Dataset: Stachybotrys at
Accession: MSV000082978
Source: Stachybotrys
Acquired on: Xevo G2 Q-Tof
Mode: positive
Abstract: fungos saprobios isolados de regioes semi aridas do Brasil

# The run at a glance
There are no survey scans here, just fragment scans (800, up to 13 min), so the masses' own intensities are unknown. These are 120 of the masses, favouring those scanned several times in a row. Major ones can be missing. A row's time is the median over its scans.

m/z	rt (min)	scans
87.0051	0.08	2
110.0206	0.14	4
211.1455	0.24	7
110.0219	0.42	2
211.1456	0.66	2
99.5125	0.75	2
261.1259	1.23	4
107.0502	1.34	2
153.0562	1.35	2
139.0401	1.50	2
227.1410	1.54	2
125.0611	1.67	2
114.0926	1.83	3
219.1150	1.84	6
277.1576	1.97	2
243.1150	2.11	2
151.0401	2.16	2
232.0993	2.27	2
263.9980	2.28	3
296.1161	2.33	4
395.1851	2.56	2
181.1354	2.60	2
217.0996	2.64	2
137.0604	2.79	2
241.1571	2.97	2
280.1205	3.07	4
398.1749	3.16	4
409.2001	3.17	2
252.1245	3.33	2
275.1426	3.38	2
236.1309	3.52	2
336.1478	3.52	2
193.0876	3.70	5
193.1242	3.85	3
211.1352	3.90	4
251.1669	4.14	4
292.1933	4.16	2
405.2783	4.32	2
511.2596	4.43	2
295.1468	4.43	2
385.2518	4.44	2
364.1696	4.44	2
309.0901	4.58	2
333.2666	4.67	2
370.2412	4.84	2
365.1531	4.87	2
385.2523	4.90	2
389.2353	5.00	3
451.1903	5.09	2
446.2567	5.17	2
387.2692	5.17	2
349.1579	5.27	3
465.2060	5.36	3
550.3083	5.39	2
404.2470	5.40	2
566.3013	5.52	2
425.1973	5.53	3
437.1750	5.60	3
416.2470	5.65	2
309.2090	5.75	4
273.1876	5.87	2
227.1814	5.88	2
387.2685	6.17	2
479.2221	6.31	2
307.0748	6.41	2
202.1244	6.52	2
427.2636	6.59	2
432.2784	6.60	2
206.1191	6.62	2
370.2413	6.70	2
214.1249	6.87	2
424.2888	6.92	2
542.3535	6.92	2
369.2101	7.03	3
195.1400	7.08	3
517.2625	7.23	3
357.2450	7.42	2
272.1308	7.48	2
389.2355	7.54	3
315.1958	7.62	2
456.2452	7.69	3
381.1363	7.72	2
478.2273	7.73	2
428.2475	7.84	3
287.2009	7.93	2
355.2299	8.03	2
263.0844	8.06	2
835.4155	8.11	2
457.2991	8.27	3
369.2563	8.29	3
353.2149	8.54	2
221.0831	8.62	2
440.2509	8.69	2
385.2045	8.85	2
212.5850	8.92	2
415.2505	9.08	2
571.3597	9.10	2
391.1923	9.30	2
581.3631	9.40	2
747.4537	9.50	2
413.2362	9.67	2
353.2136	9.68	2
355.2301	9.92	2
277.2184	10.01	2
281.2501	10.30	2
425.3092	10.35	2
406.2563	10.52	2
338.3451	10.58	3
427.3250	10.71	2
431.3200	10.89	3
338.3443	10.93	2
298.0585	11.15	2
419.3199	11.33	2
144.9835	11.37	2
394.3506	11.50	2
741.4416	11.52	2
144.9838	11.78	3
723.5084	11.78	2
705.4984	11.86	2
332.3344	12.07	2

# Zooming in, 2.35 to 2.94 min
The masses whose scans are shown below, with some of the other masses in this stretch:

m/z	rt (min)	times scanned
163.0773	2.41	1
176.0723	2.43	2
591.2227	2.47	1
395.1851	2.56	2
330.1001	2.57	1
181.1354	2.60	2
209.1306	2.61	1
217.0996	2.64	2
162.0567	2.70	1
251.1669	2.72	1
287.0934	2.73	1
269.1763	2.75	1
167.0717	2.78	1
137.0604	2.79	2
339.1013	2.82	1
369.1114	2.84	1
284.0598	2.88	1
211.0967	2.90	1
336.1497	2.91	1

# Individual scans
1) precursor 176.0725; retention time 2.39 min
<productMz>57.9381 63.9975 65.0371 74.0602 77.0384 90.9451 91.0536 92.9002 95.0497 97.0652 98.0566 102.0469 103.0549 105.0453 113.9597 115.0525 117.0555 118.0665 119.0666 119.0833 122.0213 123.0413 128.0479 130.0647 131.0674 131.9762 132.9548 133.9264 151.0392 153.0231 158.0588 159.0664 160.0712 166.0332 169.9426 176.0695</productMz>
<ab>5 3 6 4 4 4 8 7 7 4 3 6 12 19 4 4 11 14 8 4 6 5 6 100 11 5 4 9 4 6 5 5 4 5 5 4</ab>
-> Likely formula C10H9NO2 ([M+H]+, ion C10H10NO2+).
Fragment ions:
  77.0384 C6H5+ loss of C4H5NO2
  91.0536 C7H7+ loss of C3H3NO2
  95.0497 C6H7O+ loss of C4H3NO
  103.0549 C8H7+ loss of C2H3NO2
  130.0647 C9H8N+ loss of CH2O2
  158.0588 C10H8NO+ loss of H2O
  176.0695 C10H10NO2+ precursor

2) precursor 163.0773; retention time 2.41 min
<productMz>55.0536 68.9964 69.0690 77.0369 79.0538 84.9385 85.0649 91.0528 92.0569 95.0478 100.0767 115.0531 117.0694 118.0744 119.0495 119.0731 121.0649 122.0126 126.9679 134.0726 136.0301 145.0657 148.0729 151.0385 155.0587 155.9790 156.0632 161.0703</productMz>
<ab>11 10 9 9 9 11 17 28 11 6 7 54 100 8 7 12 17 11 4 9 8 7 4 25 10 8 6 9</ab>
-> Likely formula C10H10O2 ([M+H]+, ion C10H11O2+).
Fragment ions:
  55.0536 C4H7+
  68.9964 C3HO2+ loss of C7H10
  79.0538 C6H7+ loss of C4H4O2
  95.0478 C6H7O+ loss of C4H4O
  115.0531 C9H7+ loss of CH4O2
  117.0694 C9H9+ loss of CH2O2
  119.0495 C8H7O+ loss of C2H4O
  121.0649 C8H9O+ loss of C2H2O
Candidates for C10H10O2 [M+H]+, with the chance of each:
  Cinnamyl formate, O=COCC=Cc1ccccc1, p=0.10
  O=C(O)C1CC1c1ccccc1, p=0.05
  other, p=0.85

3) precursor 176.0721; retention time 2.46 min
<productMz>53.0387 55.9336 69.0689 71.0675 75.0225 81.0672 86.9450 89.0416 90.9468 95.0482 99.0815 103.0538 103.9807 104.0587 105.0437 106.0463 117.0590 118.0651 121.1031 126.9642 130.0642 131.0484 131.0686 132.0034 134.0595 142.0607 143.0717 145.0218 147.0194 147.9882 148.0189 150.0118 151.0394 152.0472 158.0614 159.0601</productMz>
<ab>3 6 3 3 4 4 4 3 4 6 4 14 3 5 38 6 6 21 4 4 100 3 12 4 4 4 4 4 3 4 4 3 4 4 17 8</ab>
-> Likely formula C10H9NO2 ([M+H]+, ion C10H10NO2+).
Fragment ions:
  95.0482 C6H7O+ loss of C4H3NO
  103.0538 C8H7+ loss of C2H3NO2
  118.0651 C8H8N+ loss of C2H2O2
  130.0642 C9H8N+ loss of CH2O2
  134.0595 C8H8NO+ loss of C2H2O

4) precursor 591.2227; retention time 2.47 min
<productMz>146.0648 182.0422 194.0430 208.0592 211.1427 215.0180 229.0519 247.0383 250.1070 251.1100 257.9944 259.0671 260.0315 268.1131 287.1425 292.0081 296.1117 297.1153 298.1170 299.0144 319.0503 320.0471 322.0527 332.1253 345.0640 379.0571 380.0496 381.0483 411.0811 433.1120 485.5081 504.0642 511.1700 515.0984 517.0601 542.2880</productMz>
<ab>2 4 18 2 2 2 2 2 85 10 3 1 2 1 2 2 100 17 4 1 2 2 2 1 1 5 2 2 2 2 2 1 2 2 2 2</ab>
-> Ion formula probably C28H35N2O12+. This ion alone may not settle the call.
Fragment ions:
  194.0430 C9H8NO4+
  250.1070 C13H16NO4+
  296.1117 C14H18NO6+

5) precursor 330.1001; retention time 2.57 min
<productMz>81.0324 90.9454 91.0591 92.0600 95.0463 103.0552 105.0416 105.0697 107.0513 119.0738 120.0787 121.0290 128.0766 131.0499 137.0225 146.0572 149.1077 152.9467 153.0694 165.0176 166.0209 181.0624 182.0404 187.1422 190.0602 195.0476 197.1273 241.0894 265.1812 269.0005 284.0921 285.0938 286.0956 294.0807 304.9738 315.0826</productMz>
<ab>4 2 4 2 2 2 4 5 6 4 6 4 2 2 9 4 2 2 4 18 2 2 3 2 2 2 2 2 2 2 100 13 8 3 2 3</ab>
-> Likely formula C17H15NO6 ([M+H]+, ion C17H16NO6+).
Fragment ions:
  81.0324 C5H5O+
  105.0697 C8H9+
  121.0290 C7H5O2+
  137.0225 C7H5O3+
  165.0176 C8H5O4+
  284.0921 C16H14NO4+ loss of CH2O2

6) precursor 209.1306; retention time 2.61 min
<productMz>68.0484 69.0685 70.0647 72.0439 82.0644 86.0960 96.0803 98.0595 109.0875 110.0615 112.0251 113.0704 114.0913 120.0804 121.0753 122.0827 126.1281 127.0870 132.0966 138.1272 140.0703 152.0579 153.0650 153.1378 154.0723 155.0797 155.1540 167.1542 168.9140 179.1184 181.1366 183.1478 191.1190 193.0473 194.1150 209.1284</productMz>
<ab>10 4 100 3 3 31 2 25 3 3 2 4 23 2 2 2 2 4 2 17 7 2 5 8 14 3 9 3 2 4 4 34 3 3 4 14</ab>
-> The ion is C11H17N2O2+.
Fragment ions:
  68.0484 C4H6N+
  70.0647 C4H8N+
  86.0960 C5H12N+
  98.0595 C5H8NO+
  114.0913 C6H12NO+ loss of C5H5NO
  138.1272 C9H16N+ loss of C2HNO2
  140.0703 C7H10NO2+ loss of C4H7N
  153.0650 C7H9N2O2+ loss of C4H8
  153.1378 C9H17N2+ loss of C2O2
  154.0723 C7H10N2O2+•
  209.1284 C11H17N2O2+ precursor

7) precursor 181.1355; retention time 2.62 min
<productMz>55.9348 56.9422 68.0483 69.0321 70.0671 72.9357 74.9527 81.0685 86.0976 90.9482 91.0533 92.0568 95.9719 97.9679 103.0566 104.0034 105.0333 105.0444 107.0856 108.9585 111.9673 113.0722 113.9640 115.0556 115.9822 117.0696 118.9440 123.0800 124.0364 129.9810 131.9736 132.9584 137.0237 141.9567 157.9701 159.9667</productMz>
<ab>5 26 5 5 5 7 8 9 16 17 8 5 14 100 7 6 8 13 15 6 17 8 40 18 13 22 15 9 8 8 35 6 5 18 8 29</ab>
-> Ion formula probably C10H17N2O+. This scan alone may not settle the call. Much of the strong signal is not assigned to this ion.

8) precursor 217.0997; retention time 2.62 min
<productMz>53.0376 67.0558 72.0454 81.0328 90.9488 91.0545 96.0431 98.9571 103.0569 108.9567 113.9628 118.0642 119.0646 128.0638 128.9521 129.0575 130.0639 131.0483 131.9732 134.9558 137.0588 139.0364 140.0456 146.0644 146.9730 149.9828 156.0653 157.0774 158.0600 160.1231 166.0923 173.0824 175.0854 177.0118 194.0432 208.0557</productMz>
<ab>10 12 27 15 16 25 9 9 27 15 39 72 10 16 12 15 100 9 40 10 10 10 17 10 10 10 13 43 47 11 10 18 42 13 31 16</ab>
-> Likely formula C12H12N2O2 ([M+H]+, ion C12H13N2O2+).

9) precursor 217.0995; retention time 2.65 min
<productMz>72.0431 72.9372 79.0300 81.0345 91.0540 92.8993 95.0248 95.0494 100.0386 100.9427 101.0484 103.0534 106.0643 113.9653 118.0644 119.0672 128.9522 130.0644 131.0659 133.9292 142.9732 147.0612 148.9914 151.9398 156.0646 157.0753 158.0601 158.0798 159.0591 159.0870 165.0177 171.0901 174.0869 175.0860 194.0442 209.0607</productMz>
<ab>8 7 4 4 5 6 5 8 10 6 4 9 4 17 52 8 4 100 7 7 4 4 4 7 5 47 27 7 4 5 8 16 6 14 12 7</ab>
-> Tentatively N-Acetyl-beta-oxotryptamine, CC(=O)NCC(=O)c1c[nH]c2ccccc12 (C12H12N2O2, [M+H]+).
Fragment ions:
  72.0431 C3H6NO+
  91.0540 C7H7+
  95.0248 C4H3N2O+
  95.0494 C6H7O+
  100.0386 C4H6NO2+
  103.0534 C8H7+
  118.0644 C8H8N+ loss of C4H5NO2
  130.0644 C9H8N+ loss of C3H5NO2
  157.0753 C10H9N2+ loss of C2H4O2
  158.0601 C10H8NO+ loss of C2H5NO
  171.0901 C11H11N2+ loss of CH2O2
  175.0860 C10H11N2O+ loss of C2H2O
Candidates for C12H12N2O2 [M+H]+, with the chance of each:
  N-Acetyl-beta-oxotryptamine, CC(=O)NCC(=O)c1c[nH]c2ccccc12, p=0.67
  N-[(1S)-1-(1H-indol-3-yl)-2-oxoethyl]acetamide, CC(=O)NC(C=O)c1c[nH]c2ccccc12, p=0.04
  other, p=0.29

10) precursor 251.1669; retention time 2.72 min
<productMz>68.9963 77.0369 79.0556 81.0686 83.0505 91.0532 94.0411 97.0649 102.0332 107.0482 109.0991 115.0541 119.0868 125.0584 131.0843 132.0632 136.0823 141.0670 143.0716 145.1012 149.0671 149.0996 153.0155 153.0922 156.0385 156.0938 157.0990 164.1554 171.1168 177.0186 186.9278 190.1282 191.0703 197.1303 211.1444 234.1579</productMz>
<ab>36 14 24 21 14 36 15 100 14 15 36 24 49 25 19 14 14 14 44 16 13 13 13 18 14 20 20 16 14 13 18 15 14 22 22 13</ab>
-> Likely formula C15H22O3 ([M+H]+, ion C15H23O3+).

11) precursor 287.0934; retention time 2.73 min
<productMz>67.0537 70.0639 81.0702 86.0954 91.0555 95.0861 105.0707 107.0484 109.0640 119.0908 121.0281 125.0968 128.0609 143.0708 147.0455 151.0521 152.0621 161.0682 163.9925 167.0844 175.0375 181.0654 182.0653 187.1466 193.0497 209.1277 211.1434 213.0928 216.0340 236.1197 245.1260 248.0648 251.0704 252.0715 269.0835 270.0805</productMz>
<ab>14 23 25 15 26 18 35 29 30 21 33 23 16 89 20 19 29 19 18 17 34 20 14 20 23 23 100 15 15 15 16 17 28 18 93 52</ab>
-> Precursor loses 2 H2O to 251.0704. Small ions: 143.0708 C7H11O3+, 105.0707 C8H9+, 95.0861 C7H11+, 86.0954 C5H12N+, 81.0702 C6H9+, 70.0639 C4H8N+, 67.0537 C5H7+. Often a marker: 86.0954 (leucine or isoleucine immonium), 70.0639 (proline immonium); isomers are possible. Formula: undetermined. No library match.

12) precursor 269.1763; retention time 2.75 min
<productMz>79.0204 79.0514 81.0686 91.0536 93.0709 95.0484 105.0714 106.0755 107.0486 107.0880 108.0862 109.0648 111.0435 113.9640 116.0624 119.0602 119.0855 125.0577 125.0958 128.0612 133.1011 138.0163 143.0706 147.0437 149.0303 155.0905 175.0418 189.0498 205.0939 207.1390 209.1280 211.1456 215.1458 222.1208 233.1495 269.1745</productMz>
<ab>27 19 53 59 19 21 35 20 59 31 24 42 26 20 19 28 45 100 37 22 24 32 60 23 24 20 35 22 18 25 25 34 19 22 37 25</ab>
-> Ion formula probably C15H25O4+. Much of the strong signal is not assigned to this ion.

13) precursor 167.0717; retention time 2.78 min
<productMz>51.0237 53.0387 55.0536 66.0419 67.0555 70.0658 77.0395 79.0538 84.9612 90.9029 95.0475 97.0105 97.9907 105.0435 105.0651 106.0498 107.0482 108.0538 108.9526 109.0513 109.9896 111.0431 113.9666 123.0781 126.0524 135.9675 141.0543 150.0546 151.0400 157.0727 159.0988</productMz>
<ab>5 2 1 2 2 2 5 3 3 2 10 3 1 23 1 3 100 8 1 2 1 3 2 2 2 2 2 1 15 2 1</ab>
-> Likely formula C9H10O3 ([M+H]+, ion C9H11O3+).
Fragment ions:
  51.0237 C4H3+
  77.0395 C6H5+ loss of C3H6O3
  107.0482 C7H7O+ loss of C2H4O2
Candidates for C9H10O3 [M+H]+, with the chance of each:
  3-(4-hydroxyphenyl)propionic acid, O=C(O)CCc1ccc(O)cc1, p=0.25
  (benzyloxy)acetic acid, O=C(O)COCc1ccccc1, p=0.03
  other, p=0.72

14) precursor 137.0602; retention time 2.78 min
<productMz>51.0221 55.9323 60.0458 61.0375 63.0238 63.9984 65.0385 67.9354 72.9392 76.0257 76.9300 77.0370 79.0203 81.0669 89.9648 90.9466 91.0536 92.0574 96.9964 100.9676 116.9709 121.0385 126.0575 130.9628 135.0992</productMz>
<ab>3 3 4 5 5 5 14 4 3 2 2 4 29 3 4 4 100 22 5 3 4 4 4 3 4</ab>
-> Ion formula probably C8H9O2+. This scan alone may not settle the call.
Fragment ions:
  63.0238 C5H3+ loss of C3H6O2
  65.0385 C5H5+ loss of C3H4O2
  91.0536 C7H7+ loss of CH2O2
Candidates for C8H8O2 [M+H]+, with the chance of each:
  3,4-Dihydroxystyrene, C=Cc1ccc(O)c(O)c1, p=0.13
  2-hydroxy-3-methylcyclohepta-2,4,6-trien-1-one, Cc1ccccc(=O)c1O, p=0.03
  2'-Hydroxyacetophenone, CC(=O)c1ccccc1O, p=0.03
  Phenylacetic acid, O=C(O)Cc1ccccc1, p=0.03
  other, p=0.78

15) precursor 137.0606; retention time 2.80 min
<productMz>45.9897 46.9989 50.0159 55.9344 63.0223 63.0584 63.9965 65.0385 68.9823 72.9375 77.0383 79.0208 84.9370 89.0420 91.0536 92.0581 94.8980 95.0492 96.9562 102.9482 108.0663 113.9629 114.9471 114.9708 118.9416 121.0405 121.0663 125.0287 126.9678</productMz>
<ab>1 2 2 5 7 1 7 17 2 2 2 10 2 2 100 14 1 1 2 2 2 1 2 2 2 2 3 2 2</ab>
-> Likely formula C8H8O2 ([M+H]+, ion C8H9O2+).
Fragment ions:
  63.0223 C5H3+ loss of C3H6O2
  65.0385 C5H5+ loss of C3H4O2
  91.0536 C7H7+ loss of CH2O2
Candidates for C8H8O2 [M+H]+, with the chance of each:
  Phenylacetic acid, O=C(O)Cc1ccccc1, p=0.32
  2'-Hydroxyacetophenone, CC(=O)c1ccccc1O, p=0.04
  other, p=0.64

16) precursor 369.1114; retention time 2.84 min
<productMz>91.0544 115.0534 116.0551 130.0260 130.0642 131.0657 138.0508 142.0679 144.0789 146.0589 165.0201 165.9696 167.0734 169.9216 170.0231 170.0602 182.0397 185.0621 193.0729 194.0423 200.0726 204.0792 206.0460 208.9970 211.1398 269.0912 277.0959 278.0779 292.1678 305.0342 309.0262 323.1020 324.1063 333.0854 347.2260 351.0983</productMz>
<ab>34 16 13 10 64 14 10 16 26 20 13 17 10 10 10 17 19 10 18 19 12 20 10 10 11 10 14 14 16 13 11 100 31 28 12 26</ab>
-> Likely formula C19H16N2O6 ([M+H]+, ion C19H17N2O6+).
Fragment ions:
  91.0544 C7H7+
  115.0534 C9H7+
  130.0642 C9H8N+
  146.0589 C9H8NO+
  167.0734 C12H9N+•
  170.0602 C11H8NO+
  193.0729 C10H11NO3+•
  204.0792 C15H10N+
  269.0912 C15H13N2O3+
  277.0959 C17H13N2O2+ loss of C2H4O4
  278.0779 C14H14O6+•
  323.1020 C18H15N2O4+ loss of CH2O2
  333.0854 C19H13N2O4+ loss of 2 H2O
  351.0983 C19H15N2O5+ loss of H2O

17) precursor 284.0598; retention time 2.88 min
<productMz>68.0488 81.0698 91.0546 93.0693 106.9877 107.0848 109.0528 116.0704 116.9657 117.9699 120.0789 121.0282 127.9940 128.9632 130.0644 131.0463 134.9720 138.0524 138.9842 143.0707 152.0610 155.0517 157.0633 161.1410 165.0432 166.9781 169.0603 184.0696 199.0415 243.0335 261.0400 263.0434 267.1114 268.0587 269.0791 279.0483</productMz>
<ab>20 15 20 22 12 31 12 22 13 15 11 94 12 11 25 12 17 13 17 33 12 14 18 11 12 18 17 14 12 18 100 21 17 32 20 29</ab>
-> Small ions: 143.0707 C7H11O3+, 130.0644 C9H8N+, 116.0704 C5H10NO2+, 107.0848 C8H11+, 93.0693 C7H9+, 91.0546 C7H7+, 81.0698 C6H9+, 68.0488 C4H6N+. Often a marker: 130.0644 (indole methylene), 91.0546 (benzyl or tropylium); isomers are possible. Formula: undetermined. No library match.

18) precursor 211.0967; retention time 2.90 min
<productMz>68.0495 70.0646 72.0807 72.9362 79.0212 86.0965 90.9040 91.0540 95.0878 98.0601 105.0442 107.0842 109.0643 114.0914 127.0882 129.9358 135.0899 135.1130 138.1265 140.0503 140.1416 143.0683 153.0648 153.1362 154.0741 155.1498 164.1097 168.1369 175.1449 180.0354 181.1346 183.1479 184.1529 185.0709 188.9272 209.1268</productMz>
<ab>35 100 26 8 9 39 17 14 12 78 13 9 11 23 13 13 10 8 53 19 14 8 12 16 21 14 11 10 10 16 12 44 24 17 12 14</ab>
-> Small ions: 105.0442 C6H5N2+, 91.0540 C7H7+, 72.0807 C4H10N+, 70.0646 C4H8N+, 68.0495 C4H6N+. Often a marker: 70.0646 (proline immonium); isomers are possible. Formula: undetermined. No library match.

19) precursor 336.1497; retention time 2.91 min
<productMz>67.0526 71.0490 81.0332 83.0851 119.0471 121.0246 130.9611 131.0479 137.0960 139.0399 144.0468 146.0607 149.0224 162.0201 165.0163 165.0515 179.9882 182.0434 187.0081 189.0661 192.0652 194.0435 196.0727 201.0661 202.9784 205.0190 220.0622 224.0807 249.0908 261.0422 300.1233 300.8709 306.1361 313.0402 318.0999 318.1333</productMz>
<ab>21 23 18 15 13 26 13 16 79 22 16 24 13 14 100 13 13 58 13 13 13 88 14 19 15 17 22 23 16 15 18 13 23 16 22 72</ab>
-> Precursor loses CH2O to 306.1361, 2 H2O to 300.1233. Small ions: 83.0851 C6H11+. Formula: undetermined. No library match.

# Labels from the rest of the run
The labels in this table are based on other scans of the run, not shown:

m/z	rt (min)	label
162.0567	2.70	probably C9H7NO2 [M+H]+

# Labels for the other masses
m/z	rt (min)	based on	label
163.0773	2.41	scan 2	probably C10H10O2 [M+H]+
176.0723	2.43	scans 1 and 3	probably C10H9NO2 [M+H]+
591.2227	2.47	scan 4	tentatively C28H35N2O12+
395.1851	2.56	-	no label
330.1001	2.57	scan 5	probably C17H15NO6 [M+H]+
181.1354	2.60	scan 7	tentatively C10H17N2O+ (the spectrum may be mixed)
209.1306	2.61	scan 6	C11H17N2O2+
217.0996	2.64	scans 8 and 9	tentatively N-Acetyl-beta-oxotryptamine, C12H12N2O2 [M+H]+
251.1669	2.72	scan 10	probably C15H22O3 [M+H]+
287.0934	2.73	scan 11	no label
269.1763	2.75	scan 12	tentatively C15H25O4+ (the spectrum may be mixed)
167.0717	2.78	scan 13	probably C9H10O3 [M+H]+
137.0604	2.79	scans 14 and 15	probably C8H8O2 [M+H]+
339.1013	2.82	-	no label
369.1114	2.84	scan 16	probably C19H16N2O6 [M+H]+
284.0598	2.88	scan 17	no label
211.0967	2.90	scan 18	no label
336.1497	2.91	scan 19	no label